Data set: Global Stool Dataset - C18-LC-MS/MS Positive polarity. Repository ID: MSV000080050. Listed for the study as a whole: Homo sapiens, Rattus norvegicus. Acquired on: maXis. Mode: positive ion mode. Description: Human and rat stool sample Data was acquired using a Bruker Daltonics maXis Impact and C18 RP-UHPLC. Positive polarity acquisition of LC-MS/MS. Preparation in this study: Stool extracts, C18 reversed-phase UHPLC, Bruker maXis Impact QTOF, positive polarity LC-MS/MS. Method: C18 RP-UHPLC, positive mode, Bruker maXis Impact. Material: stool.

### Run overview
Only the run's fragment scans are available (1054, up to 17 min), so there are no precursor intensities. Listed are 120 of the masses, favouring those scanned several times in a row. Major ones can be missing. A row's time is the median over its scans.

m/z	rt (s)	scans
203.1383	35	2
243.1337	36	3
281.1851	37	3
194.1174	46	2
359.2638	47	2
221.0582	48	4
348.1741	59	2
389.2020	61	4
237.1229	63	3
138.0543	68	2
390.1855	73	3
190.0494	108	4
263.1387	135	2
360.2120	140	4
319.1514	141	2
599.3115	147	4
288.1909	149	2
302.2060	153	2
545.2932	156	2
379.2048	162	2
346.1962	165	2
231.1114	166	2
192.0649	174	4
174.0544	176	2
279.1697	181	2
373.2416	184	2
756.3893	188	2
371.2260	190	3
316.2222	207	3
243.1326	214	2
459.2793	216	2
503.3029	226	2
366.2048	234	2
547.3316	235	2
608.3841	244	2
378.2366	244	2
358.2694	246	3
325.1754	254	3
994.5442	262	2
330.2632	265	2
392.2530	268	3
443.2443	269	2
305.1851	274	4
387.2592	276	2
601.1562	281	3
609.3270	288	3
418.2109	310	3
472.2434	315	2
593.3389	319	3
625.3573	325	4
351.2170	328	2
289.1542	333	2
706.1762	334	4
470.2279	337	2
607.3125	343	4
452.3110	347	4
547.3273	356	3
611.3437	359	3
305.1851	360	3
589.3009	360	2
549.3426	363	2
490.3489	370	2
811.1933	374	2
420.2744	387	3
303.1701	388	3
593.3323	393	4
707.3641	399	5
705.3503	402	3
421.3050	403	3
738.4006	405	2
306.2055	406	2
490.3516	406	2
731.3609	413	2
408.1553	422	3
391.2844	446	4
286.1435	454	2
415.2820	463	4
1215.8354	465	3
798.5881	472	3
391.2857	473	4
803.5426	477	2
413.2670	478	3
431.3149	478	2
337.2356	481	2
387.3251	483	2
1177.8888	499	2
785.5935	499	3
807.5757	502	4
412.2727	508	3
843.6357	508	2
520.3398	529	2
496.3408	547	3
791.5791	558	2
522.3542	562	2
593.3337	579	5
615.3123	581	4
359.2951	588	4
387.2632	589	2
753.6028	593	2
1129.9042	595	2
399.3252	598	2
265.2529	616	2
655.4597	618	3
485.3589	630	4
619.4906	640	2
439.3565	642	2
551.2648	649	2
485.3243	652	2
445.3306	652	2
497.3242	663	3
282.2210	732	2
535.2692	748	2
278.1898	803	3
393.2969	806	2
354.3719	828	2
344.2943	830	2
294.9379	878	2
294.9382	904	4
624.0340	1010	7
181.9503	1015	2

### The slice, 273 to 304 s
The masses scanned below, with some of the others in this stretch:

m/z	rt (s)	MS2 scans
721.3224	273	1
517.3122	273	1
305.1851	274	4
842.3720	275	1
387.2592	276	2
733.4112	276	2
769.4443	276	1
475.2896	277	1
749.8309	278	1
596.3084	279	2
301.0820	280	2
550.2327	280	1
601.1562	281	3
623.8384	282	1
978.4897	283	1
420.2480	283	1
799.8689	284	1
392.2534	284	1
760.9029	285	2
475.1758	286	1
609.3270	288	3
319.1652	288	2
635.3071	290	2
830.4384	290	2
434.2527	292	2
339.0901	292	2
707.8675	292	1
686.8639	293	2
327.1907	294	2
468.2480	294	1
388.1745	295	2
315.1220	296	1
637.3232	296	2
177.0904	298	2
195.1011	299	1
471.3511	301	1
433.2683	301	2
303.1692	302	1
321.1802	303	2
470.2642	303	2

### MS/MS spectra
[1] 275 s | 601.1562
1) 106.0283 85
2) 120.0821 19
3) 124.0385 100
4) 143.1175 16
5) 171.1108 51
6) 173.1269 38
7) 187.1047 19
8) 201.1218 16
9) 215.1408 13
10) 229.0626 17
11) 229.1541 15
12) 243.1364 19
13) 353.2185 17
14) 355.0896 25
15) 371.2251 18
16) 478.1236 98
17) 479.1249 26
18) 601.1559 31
[M+H]+ of C30H24N4O10; a weak lead is Nicofuranose, O=C(OCC1OC(O)(COC(=O)c2cccnc2)C(OC(=O)c2cccnc2)C1OC(=O)c1cccnc1)c1cccnc1 or something close to it.

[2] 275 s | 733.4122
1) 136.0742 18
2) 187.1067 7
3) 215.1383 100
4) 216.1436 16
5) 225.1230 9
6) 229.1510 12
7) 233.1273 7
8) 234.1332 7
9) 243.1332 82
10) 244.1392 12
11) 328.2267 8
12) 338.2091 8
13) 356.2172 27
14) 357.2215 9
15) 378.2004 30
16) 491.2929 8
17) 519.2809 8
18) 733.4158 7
Ion C36H57N6O10+, likely [M+H]+ of C36H56N6O10; structure open. Likely class: Polypeptides.
Peak assignments:
  136.0742 C6H8N4+•
  187.1067 C8H15N2O3+
  215.1383 C10H19N2O3+
  225.1230 C11H17N2O3+
  233.1273 C13H17N2O2+
  328.2267 C21H30NO2+
  356.2172 C17H30N3O5+
  378.2004 C19H28N3O5+
  519.2809 C26H39N4O7+
  733.4158 precursor

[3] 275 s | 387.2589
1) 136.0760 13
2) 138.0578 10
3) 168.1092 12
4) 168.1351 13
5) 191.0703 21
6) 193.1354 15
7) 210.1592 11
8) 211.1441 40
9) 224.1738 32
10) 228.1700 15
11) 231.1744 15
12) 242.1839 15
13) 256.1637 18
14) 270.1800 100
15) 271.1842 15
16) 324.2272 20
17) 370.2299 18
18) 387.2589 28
Ion C18H35N4O5+, likely [M+H]+ of C18H34N4O5; structure open. A better scan would help confirm this.
Peak assignments:
  136.0760 C8H10NO+
  191.0703 C11H11O3+
  210.1592 C11H20N3O+
  211.1441 C11H19N2O2+
  224.1738 C12H22N3O+
  228.1700 C11H22N3O2+
  231.1744 C16H23O+
  256.1637 C12H22N3O3+
  270.1800 C13H24N3O3+
  324.2272 C17H30N3O3+ (loss of CH5NO2)
  387.2589 precursor

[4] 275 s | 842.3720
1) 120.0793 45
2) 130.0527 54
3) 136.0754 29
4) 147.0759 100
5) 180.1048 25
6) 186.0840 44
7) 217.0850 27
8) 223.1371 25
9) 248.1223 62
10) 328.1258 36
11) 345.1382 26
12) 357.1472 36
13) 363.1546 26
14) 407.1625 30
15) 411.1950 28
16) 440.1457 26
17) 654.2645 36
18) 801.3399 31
Fragments with one fitting formula: 147.0759 C5H11N2O3+, 136.0754 C8H10NO+.

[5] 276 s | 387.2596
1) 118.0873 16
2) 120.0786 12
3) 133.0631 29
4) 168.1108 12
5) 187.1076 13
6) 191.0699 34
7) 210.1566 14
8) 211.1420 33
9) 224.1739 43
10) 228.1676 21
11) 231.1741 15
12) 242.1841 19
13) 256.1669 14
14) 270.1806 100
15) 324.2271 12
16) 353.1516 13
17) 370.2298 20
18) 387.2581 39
Best ion formula, uncertain: C18H35N4O5+.
Peak assignments:
  133.0631 C7H7N3+•
  187.1076 C8H15N2O3+
  191.0699 C11H11O3+
  224.1739 C12H22N3O+
  231.1741 C16H23O+
  270.1806 C13H24N3O3+
  324.2271 C17H30N3O3+ (loss of CH5NO2)
  387.2581 precursor

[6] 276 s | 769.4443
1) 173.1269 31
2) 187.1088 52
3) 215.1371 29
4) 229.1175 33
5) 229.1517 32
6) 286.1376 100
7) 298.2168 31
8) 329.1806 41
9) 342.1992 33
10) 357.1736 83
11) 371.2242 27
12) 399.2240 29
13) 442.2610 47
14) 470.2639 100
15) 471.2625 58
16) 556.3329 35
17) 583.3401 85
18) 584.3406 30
Unassigned.

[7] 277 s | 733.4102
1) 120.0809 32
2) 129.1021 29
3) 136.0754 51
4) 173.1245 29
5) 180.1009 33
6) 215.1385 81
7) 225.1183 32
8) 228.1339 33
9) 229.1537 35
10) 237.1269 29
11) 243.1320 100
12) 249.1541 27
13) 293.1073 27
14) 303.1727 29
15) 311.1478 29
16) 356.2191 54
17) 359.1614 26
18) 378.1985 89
Best ion formula, uncertain: C36H57N6O10+. A better scan would help confirm this.
Peak assignments:
  120.0809 C8H10N+
  129.1021 C6H13N2O+
  136.0754 C8H10NO+
  180.1009 C10H14NO2+
  215.1385 C10H19N2O3+
  225.1183 C6H17N4O5+
  228.1339 C10H18N3O3+
  229.1537 C11H21N2O3+
  237.1269 C17H17O+
  249.1541 C9H21N4O4+
  303.1727 C22H23O+

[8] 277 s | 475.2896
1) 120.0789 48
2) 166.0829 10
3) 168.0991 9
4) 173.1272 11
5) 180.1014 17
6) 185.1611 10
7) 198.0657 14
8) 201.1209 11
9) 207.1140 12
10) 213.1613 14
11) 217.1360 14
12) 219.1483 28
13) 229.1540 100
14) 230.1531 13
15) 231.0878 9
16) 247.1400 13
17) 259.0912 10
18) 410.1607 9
Best ion formula, uncertain: C25H39N4O5+.
Peak assignments:
  173.1272 C8H17N2O2+
  180.1014 C10H14NO2+
  198.0657 C11H8N3O+
  219.1483 C13H19N2O+
  229.1540 C11H21N2O3+
  230.1531 C15H20NO+
  231.0878 C11H11N4O2+
  247.1400 C9H19N4O4+

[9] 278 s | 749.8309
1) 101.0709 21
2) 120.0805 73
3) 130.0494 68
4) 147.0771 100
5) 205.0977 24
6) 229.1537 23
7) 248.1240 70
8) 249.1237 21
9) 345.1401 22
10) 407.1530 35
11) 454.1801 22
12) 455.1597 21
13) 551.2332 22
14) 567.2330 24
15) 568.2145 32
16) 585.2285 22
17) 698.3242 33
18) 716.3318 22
Fragments with one fitting formula: 130.0494 C5H8NO3+, 120.0805 C8H10N+, 101.0709 C4H9N2O+.

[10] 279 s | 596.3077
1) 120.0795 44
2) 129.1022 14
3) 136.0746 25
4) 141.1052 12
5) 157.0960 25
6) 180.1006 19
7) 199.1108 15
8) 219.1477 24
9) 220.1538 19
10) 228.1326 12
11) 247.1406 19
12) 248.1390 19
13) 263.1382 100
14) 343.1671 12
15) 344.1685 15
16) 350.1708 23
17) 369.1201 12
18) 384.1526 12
Fragments with one fitting formula: 129.1022 C6H13N2O+, 120.0795 C8H10N+.

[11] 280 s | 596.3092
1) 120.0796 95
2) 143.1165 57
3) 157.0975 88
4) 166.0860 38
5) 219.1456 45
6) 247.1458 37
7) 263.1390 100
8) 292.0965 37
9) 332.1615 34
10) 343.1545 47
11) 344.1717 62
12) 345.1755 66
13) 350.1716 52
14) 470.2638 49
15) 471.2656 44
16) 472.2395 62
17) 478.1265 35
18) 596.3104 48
Fragments with one fitting formula: 120.0796 C8H10N+.

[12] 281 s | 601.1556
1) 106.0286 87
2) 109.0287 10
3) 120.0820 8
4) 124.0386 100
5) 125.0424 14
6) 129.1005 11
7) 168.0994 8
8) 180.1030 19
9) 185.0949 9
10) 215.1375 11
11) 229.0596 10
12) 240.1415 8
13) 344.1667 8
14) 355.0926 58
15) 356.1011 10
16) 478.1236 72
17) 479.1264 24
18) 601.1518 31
[M+H]+ of C30H24N4O10; a weak lead is Nicofuranose, O=C(OCC1OC(O)(COC(=O)c2cccnc2)C(OC(=O)c2cccnc2)C1OC(=O)c1cccnc1)c1cccnc1 or something close to it. Likely class: Carboxylic acids and derivatives.
Peak assignments:
  106.0286 C6H4NO+
  109.0287 C6H5O2+
  124.0386 C6H6NO2+
  185.0949 C13H13O+
  229.0596 C12H9N2O3+
  355.0926 C18H15N2O6+
  356.1011 C21H14N3O3+
  478.1236 C24H20N3O8+
  601.1518 precursor
Possible structures for C30H24N4O10 [M+H]+ (probability):
  Nicofuranose, O=C(OCC1OC(O)(COC(=O)c2cccnc2)C(OC(=O)c2cccnc2)C1OC(=O)c1cccnc1)c1cccnc1 35%
  O=C(OC1C(O)C(O)C(OC(=O)c2cccnc2)C(OC(=O)c2cccnc2)C1OC(=O)c1cccnc1)c1cccnc1 8%
  O=C(OCC1OC(OC(=O)c2cccnc2)C(OC(=O)c2cccnc2)C(OC(=O)c2cccnc2)C1O)c1cccnc1 (in silico) 3%
  O=C(OCC1OC(OC(=O)c2cccnc2)C(O)C(OC(=O)c2cccnc2)C1OC(=O)c1cccnc1)c1cccnc1 (in silico) 3%
  other 51%

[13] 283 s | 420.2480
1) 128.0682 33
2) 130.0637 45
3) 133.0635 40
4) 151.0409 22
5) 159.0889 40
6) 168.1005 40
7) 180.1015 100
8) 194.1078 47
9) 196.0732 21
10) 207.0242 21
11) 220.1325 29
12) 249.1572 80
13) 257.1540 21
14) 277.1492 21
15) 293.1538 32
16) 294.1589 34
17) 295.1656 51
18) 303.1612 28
Best ion formula, uncertain: C22H34N3O5+. A better scan would help confirm this.
Peak assignments:
  133.0635 C9H9O+
  168.1005 C9H14NO2+
  180.1015 C10H14NO2+
  194.1078 C15H14+•
  196.0732 C10H12O4+•
  220.1325 C13H18NO2+
  257.1540 C17H21O2+
  293.1538 C20H21O2+
  294.1589 C20H22O2+•
  295.1656 C15H23N2O4+
  303.1612 C21H21NO+•

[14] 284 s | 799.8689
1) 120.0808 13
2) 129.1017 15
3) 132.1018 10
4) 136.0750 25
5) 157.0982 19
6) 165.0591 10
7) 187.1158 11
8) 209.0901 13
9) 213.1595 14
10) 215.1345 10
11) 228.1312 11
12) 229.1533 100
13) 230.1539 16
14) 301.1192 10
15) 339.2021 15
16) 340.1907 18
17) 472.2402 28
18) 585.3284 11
Fragments with one fitting formula: 132.1018 C6H14NO2+, 120.0808 C8H10N+.

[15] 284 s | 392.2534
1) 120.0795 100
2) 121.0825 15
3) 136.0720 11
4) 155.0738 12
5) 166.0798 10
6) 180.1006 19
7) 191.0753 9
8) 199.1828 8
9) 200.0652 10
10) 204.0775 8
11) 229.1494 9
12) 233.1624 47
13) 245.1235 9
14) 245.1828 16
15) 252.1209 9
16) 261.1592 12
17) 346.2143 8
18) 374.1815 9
Ion C21H34N3O4+, likely [M+H]+ of C21H33N3O4; structure open.
Peak assignments:
  120.0795 C8H10N+
  136.0720 C3H10N3O3+
  180.1006 C10H14NO2+
  200.0652 C7H10N3O4+
  252.1209 C13H18NO4+
  261.1592 C15H21N2O2+
Possible structures for C21H33N3O4 [M+H]+ (probability):
  Phe-Leu-Leu, CC(C)CC(NC(=O)C(CC(C)C)NC(=O)C(N)Cc1ccccc1)C(=O)O 16%
  Phe-Leu-Ile, CCC(C)C(NC(=O)C(CC(C)C)NC(=O)C(N)Cc1ccccc1)C(=O)O 11%
  Phe-Ile-Ile, CCC(C)C(NC(=O)C(NC(=O)C(N)Cc1ccccc1)C(C)CC)C(=O)O 7%
  Phe-Ile-Leu, CCC(C)C(NC(=O)C(N)Cc1ccccc1)C(=O)NC(CC(C)C)C(=O)O 7%
  Leu-Phe-Leu, CC(C)CC(N)C(=O)NC(Cc1ccccc1)C(=O)NC(CC(C)C)C(=O)O 6%
  other 53%

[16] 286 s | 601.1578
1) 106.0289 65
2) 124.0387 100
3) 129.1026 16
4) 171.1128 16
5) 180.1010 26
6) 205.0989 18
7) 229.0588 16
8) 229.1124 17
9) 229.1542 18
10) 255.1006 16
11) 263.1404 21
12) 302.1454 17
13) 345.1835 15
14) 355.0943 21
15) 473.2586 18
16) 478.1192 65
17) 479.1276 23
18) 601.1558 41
[M+H]+ of C30H24N4O10; a weak lead is Nicofuranose, O=C(OCC1OC(O)(COC(=O)c2cccnc2)C(OC(=O)c2cccnc2)C1OC(=O)c1cccnc1)c1cccnc1 or something close to it.

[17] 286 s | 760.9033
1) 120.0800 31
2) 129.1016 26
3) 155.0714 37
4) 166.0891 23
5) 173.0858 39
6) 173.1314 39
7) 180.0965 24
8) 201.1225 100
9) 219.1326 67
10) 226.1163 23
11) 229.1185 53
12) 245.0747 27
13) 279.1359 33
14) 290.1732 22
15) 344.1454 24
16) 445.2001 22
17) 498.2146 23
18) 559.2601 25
Fragments with one fitting formula: 173.1314 C13H17+, 120.0800 C8H10N+.

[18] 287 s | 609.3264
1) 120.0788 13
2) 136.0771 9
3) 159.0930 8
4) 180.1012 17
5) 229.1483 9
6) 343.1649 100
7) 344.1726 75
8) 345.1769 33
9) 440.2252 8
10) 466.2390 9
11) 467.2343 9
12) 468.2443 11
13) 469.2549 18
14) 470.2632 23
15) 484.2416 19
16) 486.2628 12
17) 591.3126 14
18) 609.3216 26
Best ion formula, uncertain: C33H45N4O7+.
Peak assignments:
  180.1012 C10H14NO2+
  343.1649 C19H23N2O4+
  344.1726 C19H24N2O4+•
  469.2549 C28H37O6+
  470.2632 C26H36N3O5+
  484.2416 C26H34N3O6+
  486.2628 C31H36NO4+
  591.3126 C33H43N4O6+ (loss of H2O)
  609.3216 precursor

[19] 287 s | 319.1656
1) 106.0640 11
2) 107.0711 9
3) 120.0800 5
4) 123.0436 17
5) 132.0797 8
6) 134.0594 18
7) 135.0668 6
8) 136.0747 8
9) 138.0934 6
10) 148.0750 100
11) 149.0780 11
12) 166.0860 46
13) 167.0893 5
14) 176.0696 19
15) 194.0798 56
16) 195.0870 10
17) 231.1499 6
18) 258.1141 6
Ion C17H23N2O4+, likely [M+H]+ of C17H22N2O4; structure open.
Peak assignments:
  106.0640 C7H8N+
  120.0800 C8H10N+
  123.0436 C7H7O2+
  132.0797 C9H10N+
  134.0594 C8H8NO+
  136.0747 C8H10NO+
  148.0750 C9H10NO+
  166.0860 C9H12NO2+
  176.0696 C10H10NO2+
  194.0798 C10H12NO3+

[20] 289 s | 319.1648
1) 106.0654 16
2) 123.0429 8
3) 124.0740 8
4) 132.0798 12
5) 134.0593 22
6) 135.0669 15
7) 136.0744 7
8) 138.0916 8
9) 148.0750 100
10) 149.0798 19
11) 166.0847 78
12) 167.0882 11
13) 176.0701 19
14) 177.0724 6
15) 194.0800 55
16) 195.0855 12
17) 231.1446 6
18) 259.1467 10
Ion C17H23N2O4+, likely [M+H]+ of C17H22N2O4; structure open.
Peak assignments:
  106.0654 C7H8N+
  123.0429 C7H7O2+
  132.0798 C9H10N+
  134.0593 C8H8NO+
  135.0669 C8H9NO+•
  136.0744 C8H10NO+
  138.0916 C8H12NO+
  148.0750 C9H10NO+
  176.0701 C10H10NO2+
  194.0800 C10H12NO3+

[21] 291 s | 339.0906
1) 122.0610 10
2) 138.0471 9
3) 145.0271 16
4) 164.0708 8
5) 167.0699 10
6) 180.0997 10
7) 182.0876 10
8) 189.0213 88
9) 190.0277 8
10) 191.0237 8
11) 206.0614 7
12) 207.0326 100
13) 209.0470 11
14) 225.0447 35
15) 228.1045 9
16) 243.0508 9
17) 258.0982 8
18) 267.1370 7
Likely siloxane background ion. A better scan would help confirm this.

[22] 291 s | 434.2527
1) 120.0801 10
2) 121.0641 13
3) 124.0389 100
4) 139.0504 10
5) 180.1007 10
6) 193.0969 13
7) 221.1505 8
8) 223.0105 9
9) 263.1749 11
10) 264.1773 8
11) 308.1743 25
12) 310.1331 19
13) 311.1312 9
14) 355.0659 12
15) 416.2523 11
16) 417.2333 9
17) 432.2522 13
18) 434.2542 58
Fragments with one fitting formula: 120.0801 C8H10N+.

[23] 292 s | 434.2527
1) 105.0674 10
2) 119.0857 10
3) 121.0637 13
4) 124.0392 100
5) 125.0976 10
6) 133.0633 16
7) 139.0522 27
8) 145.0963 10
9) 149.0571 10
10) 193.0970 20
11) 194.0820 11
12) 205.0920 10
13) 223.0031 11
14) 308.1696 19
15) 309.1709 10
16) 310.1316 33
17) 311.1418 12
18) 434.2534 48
Fragments with one fitting formula: 145.0963 C6H13N2O2+, 124.0392 C6H6NO2+, 119.0857 C9H11+.

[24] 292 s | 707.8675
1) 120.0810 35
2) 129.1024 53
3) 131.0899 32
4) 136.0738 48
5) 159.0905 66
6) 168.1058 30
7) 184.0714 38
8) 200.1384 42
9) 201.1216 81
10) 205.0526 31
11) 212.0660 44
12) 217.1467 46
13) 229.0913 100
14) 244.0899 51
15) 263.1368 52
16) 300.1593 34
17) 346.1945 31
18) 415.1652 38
Fragments with one fitting formula: 159.0905 C10H11N2+, 129.1024 C6H13N2O+, 120.0810 C8H10N+.

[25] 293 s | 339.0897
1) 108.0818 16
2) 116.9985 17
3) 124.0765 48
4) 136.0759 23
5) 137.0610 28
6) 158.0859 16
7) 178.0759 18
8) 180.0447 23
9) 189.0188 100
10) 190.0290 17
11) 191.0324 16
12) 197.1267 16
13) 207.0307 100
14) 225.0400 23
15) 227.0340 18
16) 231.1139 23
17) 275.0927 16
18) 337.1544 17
Likely siloxane background ion. A better scan would help confirm this.

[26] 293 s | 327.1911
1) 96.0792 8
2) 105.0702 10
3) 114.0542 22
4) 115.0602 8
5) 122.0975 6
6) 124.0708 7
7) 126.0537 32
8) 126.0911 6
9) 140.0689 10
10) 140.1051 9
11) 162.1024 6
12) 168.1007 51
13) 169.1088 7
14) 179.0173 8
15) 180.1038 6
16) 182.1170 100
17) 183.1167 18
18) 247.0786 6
Best ion formula, uncertain: C16H27N2O5+.
Peak assignments:
  105.0702 C8H9+
  114.0542 C5H8NO2+
  126.0537 C6H8NO2+
  126.0911 C7H12NO+
  168.1007 C9H14NO2+
  182.1170 C10H16NO2+
  183.1167 C14H15+

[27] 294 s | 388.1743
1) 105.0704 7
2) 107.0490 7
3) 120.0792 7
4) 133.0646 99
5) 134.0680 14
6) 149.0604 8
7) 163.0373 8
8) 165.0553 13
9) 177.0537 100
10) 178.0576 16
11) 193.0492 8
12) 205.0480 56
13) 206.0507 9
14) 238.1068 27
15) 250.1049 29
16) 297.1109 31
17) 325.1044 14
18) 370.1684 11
The ion is C21H26NO6+.
Peak assignments:
  105.0704 C8H9+
  107.0490 C7H7O+
  133.0646 C9H9O+
  177.0537 C10H9O3+
  193.0492 C10H9O4+
  205.0480 C11H9O4+
  238.1068 C12H16NO4+
  297.1109 C18H17O4+ (loss of C3H9NO2)
  325.1044 C19H17O5+

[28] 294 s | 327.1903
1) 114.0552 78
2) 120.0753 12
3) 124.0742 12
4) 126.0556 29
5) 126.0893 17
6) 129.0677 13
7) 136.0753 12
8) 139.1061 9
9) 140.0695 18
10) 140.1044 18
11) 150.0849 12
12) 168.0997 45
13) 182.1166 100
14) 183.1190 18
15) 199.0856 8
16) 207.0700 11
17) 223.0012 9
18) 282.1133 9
Fragments with one fitting formula: 136.0753 C8H10NO+, 114.0552 C5H8NO2+.

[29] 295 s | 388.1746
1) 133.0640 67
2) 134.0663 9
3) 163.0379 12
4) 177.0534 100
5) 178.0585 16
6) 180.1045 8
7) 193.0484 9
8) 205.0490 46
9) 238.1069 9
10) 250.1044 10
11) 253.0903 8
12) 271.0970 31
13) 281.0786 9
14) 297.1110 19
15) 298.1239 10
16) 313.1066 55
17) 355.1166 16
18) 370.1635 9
The ion is C21H26NO6+.
Peak assignments:
  133.0640 C9H9O+
  163.0379 C9H7O3+
  177.0534 C10H9O3+
  193.0484 C10H9O4+
  205.0490 C11H9O4+
  238.1069 C12H16NO4+
  271.0970 C16H15O4+
  297.1110 C18H17O4+ (loss of C3H9NO2)
  313.1066 C18H17O5+ (loss of C3H9NO)
  370.1635 C21H24NO5+ (loss of H2O)

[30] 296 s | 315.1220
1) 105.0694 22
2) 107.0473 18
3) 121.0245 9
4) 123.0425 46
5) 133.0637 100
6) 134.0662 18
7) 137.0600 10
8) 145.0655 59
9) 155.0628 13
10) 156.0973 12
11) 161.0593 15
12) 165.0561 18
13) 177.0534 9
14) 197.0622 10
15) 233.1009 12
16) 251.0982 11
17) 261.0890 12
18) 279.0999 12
The ion is C18H19O5+. A better scan would help confirm this.

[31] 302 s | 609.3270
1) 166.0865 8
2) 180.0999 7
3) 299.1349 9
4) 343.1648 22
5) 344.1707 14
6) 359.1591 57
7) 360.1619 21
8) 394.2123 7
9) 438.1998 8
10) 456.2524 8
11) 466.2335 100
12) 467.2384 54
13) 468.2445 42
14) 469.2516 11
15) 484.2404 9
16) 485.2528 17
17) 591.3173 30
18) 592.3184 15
Ion C33H45N4O7+, likely [M+H]+ of C33H44N4O7; structure open. Likely class: Tetrapyrroles and derivatives.
Peak assignments:
  166.0865 C9H12NO2+
  299.1349 C12H19N4O5+
  343.1648 C19H23N2O4+
  344.1707 C16H26NO7+
  359.1591 C19H23N2O5+
  394.2123 C23H28N3O3+
  438.1998 C24H28N3O5+
  456.2524 C30H34NO3+
  467.2384 C26H33N3O5+•
  484.2404 C26H34N3O6+
  485.2528 C28H37O7+
  591.3173 C33H43N4O6+ (loss of H2O)

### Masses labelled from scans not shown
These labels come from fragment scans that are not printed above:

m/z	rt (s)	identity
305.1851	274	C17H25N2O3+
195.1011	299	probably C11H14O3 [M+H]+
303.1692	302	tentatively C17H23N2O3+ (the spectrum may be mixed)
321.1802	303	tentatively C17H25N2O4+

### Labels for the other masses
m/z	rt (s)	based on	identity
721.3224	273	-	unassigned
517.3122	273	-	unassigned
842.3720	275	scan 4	unassigned
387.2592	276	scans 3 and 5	probably C18H34N4O5 [M+H]+
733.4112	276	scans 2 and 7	probably C36H56N6O10 [M+H]+
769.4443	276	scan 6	unassigned
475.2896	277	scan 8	tentatively C25H39N4O5+
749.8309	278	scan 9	unassigned
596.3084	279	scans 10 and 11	unassigned
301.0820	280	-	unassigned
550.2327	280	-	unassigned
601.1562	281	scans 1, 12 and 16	tentatively Nicofuranose or an isomer, C30H24N4O10 [M+H]+
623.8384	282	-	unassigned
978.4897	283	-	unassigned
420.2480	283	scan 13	tentatively C22H34N3O5+
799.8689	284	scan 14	unassigned
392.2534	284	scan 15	probably C21H33N3O4 [M+H]+
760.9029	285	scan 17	unassigned
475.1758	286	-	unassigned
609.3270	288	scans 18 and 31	probably C33H44N4O7 [M+H]+
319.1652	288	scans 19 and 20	probably C17H22N2O4 [M+H]+
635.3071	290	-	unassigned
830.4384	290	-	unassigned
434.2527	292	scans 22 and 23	unassigned
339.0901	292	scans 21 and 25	probably a siloxane background ion
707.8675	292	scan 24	unassigned
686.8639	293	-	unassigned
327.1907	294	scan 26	tentatively C16H27N2O5+
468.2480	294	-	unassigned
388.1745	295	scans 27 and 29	C21H26NO6+
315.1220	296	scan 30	probably C18H19O5+
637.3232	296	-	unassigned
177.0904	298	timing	probably [M+H-H2O]+ of the molecule that gives 195.1011 (C11H14O3)
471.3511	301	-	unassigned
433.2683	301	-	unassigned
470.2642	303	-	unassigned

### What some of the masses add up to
- At 299 s, 2 masses probably come from one molecule, C11H14O3: 195.1011 [M+H]+ and 177.0904 [M+H-H2O]+.